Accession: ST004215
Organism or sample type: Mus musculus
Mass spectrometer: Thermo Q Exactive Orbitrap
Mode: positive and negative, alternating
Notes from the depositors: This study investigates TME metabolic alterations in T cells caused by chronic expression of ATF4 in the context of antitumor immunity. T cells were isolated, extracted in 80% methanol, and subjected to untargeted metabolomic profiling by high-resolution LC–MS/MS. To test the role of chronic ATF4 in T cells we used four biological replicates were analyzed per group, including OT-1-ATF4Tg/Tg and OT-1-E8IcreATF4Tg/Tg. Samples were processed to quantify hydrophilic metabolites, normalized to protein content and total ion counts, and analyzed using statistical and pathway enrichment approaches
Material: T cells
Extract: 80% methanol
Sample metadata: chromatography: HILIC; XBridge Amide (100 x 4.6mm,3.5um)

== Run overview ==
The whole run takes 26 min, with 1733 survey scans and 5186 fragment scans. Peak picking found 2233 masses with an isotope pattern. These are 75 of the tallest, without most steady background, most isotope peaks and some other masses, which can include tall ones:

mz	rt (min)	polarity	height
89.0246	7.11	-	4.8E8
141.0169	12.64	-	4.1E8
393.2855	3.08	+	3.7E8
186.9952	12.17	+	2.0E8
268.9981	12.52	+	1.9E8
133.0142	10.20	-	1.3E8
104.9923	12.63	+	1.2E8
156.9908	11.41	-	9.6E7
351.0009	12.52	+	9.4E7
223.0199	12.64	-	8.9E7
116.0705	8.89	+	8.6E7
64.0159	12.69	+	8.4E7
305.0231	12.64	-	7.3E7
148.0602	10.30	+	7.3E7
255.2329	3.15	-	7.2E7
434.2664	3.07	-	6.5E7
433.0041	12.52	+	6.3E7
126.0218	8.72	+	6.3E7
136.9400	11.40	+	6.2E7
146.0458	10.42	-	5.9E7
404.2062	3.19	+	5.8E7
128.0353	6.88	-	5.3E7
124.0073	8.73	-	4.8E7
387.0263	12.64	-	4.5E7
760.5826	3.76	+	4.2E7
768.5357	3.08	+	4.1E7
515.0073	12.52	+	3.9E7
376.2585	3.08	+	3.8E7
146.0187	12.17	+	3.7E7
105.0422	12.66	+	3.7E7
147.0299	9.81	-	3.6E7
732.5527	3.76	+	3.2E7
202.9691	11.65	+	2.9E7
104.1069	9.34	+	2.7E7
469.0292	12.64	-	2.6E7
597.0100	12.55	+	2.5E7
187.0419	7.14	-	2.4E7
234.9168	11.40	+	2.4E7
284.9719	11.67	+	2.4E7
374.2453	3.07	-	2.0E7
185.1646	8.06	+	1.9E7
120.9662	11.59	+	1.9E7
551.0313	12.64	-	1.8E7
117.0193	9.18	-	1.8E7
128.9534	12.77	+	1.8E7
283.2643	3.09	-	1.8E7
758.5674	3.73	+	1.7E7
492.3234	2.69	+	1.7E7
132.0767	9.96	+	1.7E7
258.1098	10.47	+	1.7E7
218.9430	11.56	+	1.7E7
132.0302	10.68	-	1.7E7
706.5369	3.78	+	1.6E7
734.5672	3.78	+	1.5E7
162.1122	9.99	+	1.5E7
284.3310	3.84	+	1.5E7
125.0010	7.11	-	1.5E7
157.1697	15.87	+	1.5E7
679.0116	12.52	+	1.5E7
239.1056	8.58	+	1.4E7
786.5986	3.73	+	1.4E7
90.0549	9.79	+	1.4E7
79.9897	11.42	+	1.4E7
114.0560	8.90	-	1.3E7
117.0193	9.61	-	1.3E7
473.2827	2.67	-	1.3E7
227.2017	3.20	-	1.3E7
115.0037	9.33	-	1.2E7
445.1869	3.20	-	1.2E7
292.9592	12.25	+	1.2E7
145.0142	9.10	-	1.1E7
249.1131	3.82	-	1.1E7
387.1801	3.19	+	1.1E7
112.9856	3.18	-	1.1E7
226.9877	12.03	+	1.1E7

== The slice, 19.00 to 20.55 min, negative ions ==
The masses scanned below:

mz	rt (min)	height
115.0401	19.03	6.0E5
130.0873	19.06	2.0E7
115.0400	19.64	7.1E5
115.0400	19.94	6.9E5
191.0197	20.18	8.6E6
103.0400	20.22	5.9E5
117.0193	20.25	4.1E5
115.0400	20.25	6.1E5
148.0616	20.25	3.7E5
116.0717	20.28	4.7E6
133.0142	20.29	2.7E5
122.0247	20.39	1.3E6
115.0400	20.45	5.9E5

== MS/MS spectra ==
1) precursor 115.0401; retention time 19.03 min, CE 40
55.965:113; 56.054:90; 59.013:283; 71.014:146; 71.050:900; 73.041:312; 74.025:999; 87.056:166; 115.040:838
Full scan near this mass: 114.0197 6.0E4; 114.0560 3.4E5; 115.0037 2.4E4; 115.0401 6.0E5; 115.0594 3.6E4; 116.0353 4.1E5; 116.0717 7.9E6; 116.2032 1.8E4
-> C5H7O3-; most likely C5H8O3 as [M-H]-. No structure assigned.

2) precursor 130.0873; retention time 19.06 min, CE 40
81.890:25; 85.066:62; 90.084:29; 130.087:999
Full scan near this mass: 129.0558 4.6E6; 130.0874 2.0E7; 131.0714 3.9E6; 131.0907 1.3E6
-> Composition C6H12NO2-; not identified further. Confidence 0.98.
Assigned peaks: 130.087 precursor; 85.066 C5H9O- loss of CH3NO

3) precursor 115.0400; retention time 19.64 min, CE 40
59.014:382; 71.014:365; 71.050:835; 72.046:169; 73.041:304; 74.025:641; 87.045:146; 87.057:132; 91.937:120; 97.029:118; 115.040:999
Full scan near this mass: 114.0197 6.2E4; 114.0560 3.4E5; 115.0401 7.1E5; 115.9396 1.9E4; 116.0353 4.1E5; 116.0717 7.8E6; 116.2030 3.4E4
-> C5H7O3-; most likely C5H8O3 as [M-H]-. No structure assigned. Confidence 0.92.
Assigned peaks: 115.040 precursor; 97.029 C5H5O2- loss of H2O; 87.045 C4H7O2- loss of CO; 71.050 C4H7O- loss of CO2; 71.014 C3H3O2- loss of C2H4O; 59.014 C2H3O2- loss of C3H4O
Chance of each structure for C5H8O3 [M-H]-: Levulinic acid, CC(=O)CCC(=O)O: 0.27; 5-oxopentanoate, O=CCCCC(=O)O: 0.12; 3-hydroxypent-3-enoic acid, CC=C(O)CC(=O)O: 0.05; something else: 0.56

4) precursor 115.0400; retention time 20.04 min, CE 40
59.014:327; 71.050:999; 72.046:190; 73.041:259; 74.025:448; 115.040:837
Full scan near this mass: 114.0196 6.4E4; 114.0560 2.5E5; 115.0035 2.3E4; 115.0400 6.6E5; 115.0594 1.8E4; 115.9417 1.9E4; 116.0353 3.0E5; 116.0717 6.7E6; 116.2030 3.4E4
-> C5H7O3-; most likely C5H8O3 as [M-H]-. No structure assigned. Confidence 0.95.
Assigned peaks: 115.040 precursor; 71.050 C4H7O- loss of CO2; 59.014 C2H3O2- loss of C3H4O
Chance of each structure for C5H8O3 [M-H]-: Levulinic acid, CC(=O)CCC(=O)O: 0.27; 5-oxopentanoate, O=CCCCC(=O)O: 0.12; 3-hydroxypent-3-enoic acid, CC=C(O)CC(=O)O: 0.05; something else: 0.56

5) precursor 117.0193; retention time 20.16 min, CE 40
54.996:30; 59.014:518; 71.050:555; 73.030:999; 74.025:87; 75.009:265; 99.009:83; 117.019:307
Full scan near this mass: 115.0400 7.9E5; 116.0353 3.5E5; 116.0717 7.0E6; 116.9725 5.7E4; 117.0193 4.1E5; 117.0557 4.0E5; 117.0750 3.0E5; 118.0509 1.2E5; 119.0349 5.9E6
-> [M-H]- of C4H6O4; best candidate, uncertain: Succinic acid, O=C(O)CCC(=O)O. Confidence 0.56. The spectrum may be mixed.
Assigned peaks: 117.019 precursor; 99.009 C4H3O3- loss of H2O; 75.009 C2H3O3- loss of C2H2O; 73.030 C3H5O2- loss of CO2; 59.014 C2H3O2- loss of C2H2O2
Chance of each structure for C4H6O4 [M-H]-: Succinic acid, O=C(O)CCC(=O)O: 0.56; something else: 0.44

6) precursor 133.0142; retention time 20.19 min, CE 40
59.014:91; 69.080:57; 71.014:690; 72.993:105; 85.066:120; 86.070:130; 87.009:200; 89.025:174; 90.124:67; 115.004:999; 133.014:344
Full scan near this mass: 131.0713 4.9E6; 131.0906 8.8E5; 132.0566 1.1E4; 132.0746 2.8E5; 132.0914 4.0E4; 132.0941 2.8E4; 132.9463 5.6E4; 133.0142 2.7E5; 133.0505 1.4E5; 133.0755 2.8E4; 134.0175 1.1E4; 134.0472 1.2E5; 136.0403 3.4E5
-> Composition C4H5O5-; not identified further. Confidence 1.00.
Assigned peaks: 133.014 precursor; 115.004 C4H3O4- loss of H2O; 89.025 C3H5O3- loss of CO2; 87.009 C3H3O3- loss of CH2O2; 72.993 C2HO3- loss of C2H4O2; 71.014 C3H3O2- loss of CH2O3; 59.014 C2H3O2- loss of C2H2O3

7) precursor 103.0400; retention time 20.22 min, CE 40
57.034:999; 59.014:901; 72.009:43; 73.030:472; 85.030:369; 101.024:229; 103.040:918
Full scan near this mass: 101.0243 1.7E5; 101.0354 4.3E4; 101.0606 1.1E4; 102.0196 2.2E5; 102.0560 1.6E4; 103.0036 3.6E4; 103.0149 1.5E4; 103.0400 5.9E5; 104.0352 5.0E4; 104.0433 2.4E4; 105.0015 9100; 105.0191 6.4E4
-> Composition C4H7O3-; not identified further. Confidence 1.00.
Assigned peaks: 103.040 precursor; 85.030 C4H5O2- loss of H2O; 73.030 C3H5O2- loss of CH2O; 59.014 C2H3O2- loss of C2H4O; 57.034 C3H5O- loss of CH2O2

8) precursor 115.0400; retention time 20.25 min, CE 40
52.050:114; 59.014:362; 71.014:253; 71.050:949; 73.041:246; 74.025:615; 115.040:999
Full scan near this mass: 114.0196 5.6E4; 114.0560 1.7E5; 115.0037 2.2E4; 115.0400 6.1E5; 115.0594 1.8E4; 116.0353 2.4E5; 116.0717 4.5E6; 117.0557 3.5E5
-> C5H7O3-; most likely C5H8O3 as [M-H]-. No structure assigned. Confidence 0.96.
Assigned peaks: 115.040 precursor; 71.050 C4H7O- loss of CO2; 71.014 C3H3O2- loss of C2H4O; 59.014 C2H3O2- loss of C3H4O
Chance of each structure for C5H8O3 [M-H]-: 5-oxopentanoate, O=CCCCC(=O)O: 0.34; something else: 0.66

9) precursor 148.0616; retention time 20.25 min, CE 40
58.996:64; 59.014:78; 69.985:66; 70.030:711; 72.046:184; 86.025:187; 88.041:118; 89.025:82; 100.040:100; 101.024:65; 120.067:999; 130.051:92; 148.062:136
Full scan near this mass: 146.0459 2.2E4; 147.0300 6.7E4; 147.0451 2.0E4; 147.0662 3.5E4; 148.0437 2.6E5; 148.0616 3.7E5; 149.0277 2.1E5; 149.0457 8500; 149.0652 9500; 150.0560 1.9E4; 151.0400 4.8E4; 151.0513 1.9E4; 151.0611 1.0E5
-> Composition C5H10NO4-; not identified further. Confidence 1.00.
Assigned peaks: 148.062 precursor; 130.051 C5H8NO3- loss of H2O; 120.067 C4H10NO3- loss of CO; 101.024 C4H5O3- loss of CH5NO; 100.040 C4H6NO2- loss of CH4O2; 89.025 C3H5O3- loss of C2H5NO; 88.041 C3H6NO2- loss of C2H4O2; 86.025 C3H4NO2- loss of C2H6O2; 72.046 C3H6NO- loss of C2H4O3; 70.030 C3H4NO- loss of C2H6O3; 59.014 C2H3O2- loss of C3H7NO2

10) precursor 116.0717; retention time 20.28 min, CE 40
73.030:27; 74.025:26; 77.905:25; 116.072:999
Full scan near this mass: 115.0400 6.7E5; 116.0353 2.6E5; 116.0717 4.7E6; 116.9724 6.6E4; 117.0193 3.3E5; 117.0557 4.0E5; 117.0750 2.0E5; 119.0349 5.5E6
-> Composition C5H10NO2-; not identified further. Confidence 0.98.
Assigned peaks: 116.072 precursor; 74.025 C2H4NO2- loss of C3H6; 73.030 C3H5O2- loss of C2H5N

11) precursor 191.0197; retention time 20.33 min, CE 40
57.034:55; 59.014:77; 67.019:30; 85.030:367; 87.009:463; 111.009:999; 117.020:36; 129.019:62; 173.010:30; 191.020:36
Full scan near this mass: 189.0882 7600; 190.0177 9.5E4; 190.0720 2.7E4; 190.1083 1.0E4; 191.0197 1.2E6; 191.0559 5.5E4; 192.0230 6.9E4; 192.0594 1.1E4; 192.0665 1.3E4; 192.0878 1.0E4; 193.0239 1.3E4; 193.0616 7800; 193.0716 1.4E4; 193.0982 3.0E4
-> C6H8O7, seen as [M-H]-. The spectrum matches Citric acid, O=C(O)CC(O)(CC(=O)O)C(=O)O (MSI level 2). Compound class: Organic acids and derivatives / Carboxylic acids and derivatives.
Assigned peaks: 191.020 precursor; 173.010 C6H5O6- loss of H2O; 129.019 C5H5O4- loss of CH2O3; 111.009 C5H3O3- loss of CH4O4; 87.009 C3H3O3-; 85.030 C4H5O2-; 67.019 C4H3O-; 57.034 C3H5O-

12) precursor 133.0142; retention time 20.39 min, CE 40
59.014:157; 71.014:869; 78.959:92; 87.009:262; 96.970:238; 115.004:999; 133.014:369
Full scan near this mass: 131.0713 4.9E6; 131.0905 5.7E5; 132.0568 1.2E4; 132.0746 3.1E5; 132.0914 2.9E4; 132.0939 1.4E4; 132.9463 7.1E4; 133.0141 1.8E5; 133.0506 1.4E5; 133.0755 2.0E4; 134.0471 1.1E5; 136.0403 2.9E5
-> Composition C4H5O5-; not identified further. Confidence 1.00.
Assigned peaks: 133.014 precursor; 115.004 C4H3O4- loss of H2O; 87.009 C3H3O3- loss of CH2O2; 71.014 C3H3O2- loss of CH2O3; 59.014 C2H3O2- loss of C2H2O3

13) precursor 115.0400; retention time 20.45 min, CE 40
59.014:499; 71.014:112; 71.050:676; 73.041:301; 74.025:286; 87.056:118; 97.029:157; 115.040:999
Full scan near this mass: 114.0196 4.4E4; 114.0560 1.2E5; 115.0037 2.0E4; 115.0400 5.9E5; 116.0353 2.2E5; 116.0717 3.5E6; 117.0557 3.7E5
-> C5H7O3-; most likely C5H8O3 as [M-H]-. No structure assigned. Confidence 0.98.
Assigned peaks: 115.040 precursor; 97.029 C5H5O2- loss of H2O; 71.050 C4H7O- loss of CO2; 71.014 C3H3O2- loss of C2H4O; 59.014 C2H3O2- loss of C3H4O
Chance of each structure for C5H8O3 [M-H]-: 5-oxopentanoate, O=CCCCC(=O)O: 0.12; 4-hydroxypent-3-enoic acid, CC(O)=CCC(=O)O: 0.05; something else: 0.83

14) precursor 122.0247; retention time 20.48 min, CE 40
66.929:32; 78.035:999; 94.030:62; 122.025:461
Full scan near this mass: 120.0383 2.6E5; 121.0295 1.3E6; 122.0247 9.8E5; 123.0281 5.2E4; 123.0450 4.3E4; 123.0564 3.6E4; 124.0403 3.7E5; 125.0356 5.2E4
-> C6H4NO2-; most likely C6H5NO2 as [M-H]-. No structure assigned. Confidence 0.97.
Assigned peaks: 122.025 precursor; 94.030 C5H4NO- loss of CO; 78.035 C5H4N- loss of CO2
Chance of each structure for C6H5NO2 [M-H]-: nicotinic acid, O=C(O)c1cccnc1: 0.36; Isonicotinic acid, O=C(O)c1ccncc1: 0.05; Picolinic acid, O=C(O)c1ccccn1: 0.03; something else: 0.56

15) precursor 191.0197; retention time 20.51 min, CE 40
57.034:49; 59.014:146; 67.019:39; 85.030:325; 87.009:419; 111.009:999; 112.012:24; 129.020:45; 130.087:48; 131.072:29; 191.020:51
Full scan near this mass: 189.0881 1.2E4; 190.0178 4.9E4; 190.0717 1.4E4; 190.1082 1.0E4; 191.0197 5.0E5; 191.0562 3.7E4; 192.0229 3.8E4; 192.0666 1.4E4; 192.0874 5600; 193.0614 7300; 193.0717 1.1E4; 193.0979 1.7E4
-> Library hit: Citric acid; C6H8O7; [M-H]-; O=C(O)CC(O)(CC(=O)O)C(=O)O.
Assigned peaks: 191.020 precursor; 129.020 C5H5O4- loss of CH2O3; 111.009 C5H3O3- loss of CH4O4; 87.009 C3H3O3-; 85.030 C4H5O2-; 67.019 C4H3O-; 59.014 C2H3O2- acetate or sugar cross-ring ion; 57.034 C3H5O-

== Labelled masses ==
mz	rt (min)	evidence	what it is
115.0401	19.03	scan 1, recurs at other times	probably C5H8O3 [M-H]- (perhaps background, or a peak's tail)
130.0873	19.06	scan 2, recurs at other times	C6H12NO2- (perhaps background, or a peak's tail)
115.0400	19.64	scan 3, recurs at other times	probably C5H8O3 [M-H]- (perhaps background, or a peak's tail)
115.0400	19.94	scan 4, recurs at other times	probably C5H8O3 [M-H]- (perhaps background, or a peak's tail)
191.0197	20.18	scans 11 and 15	putatively Citric acid, C6H8O7 [M-H]-
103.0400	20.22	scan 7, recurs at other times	C4H7O3- (perhaps background, or a peak's tail)
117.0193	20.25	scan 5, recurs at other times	tentatively Succinic acid, C4H6O4 [M-H]- (the spectrum may be mixed) (perhaps background, or a peak's tail)
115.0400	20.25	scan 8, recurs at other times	probably C5H8O3 [M-H]- (perhaps background, or a peak's tail)
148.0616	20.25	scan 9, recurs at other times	C5H10NO4- (perhaps background, or a peak's tail)
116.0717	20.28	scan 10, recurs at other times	C5H10NO2- (perhaps background, or a peak's tail)
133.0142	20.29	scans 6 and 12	C4H5O5-
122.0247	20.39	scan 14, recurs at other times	probably C6H5NO2 [M-H]- (perhaps background, or a peak's tail)
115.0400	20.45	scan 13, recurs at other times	probably C5H8O3 [M-H]- (perhaps background, or a peak's tail)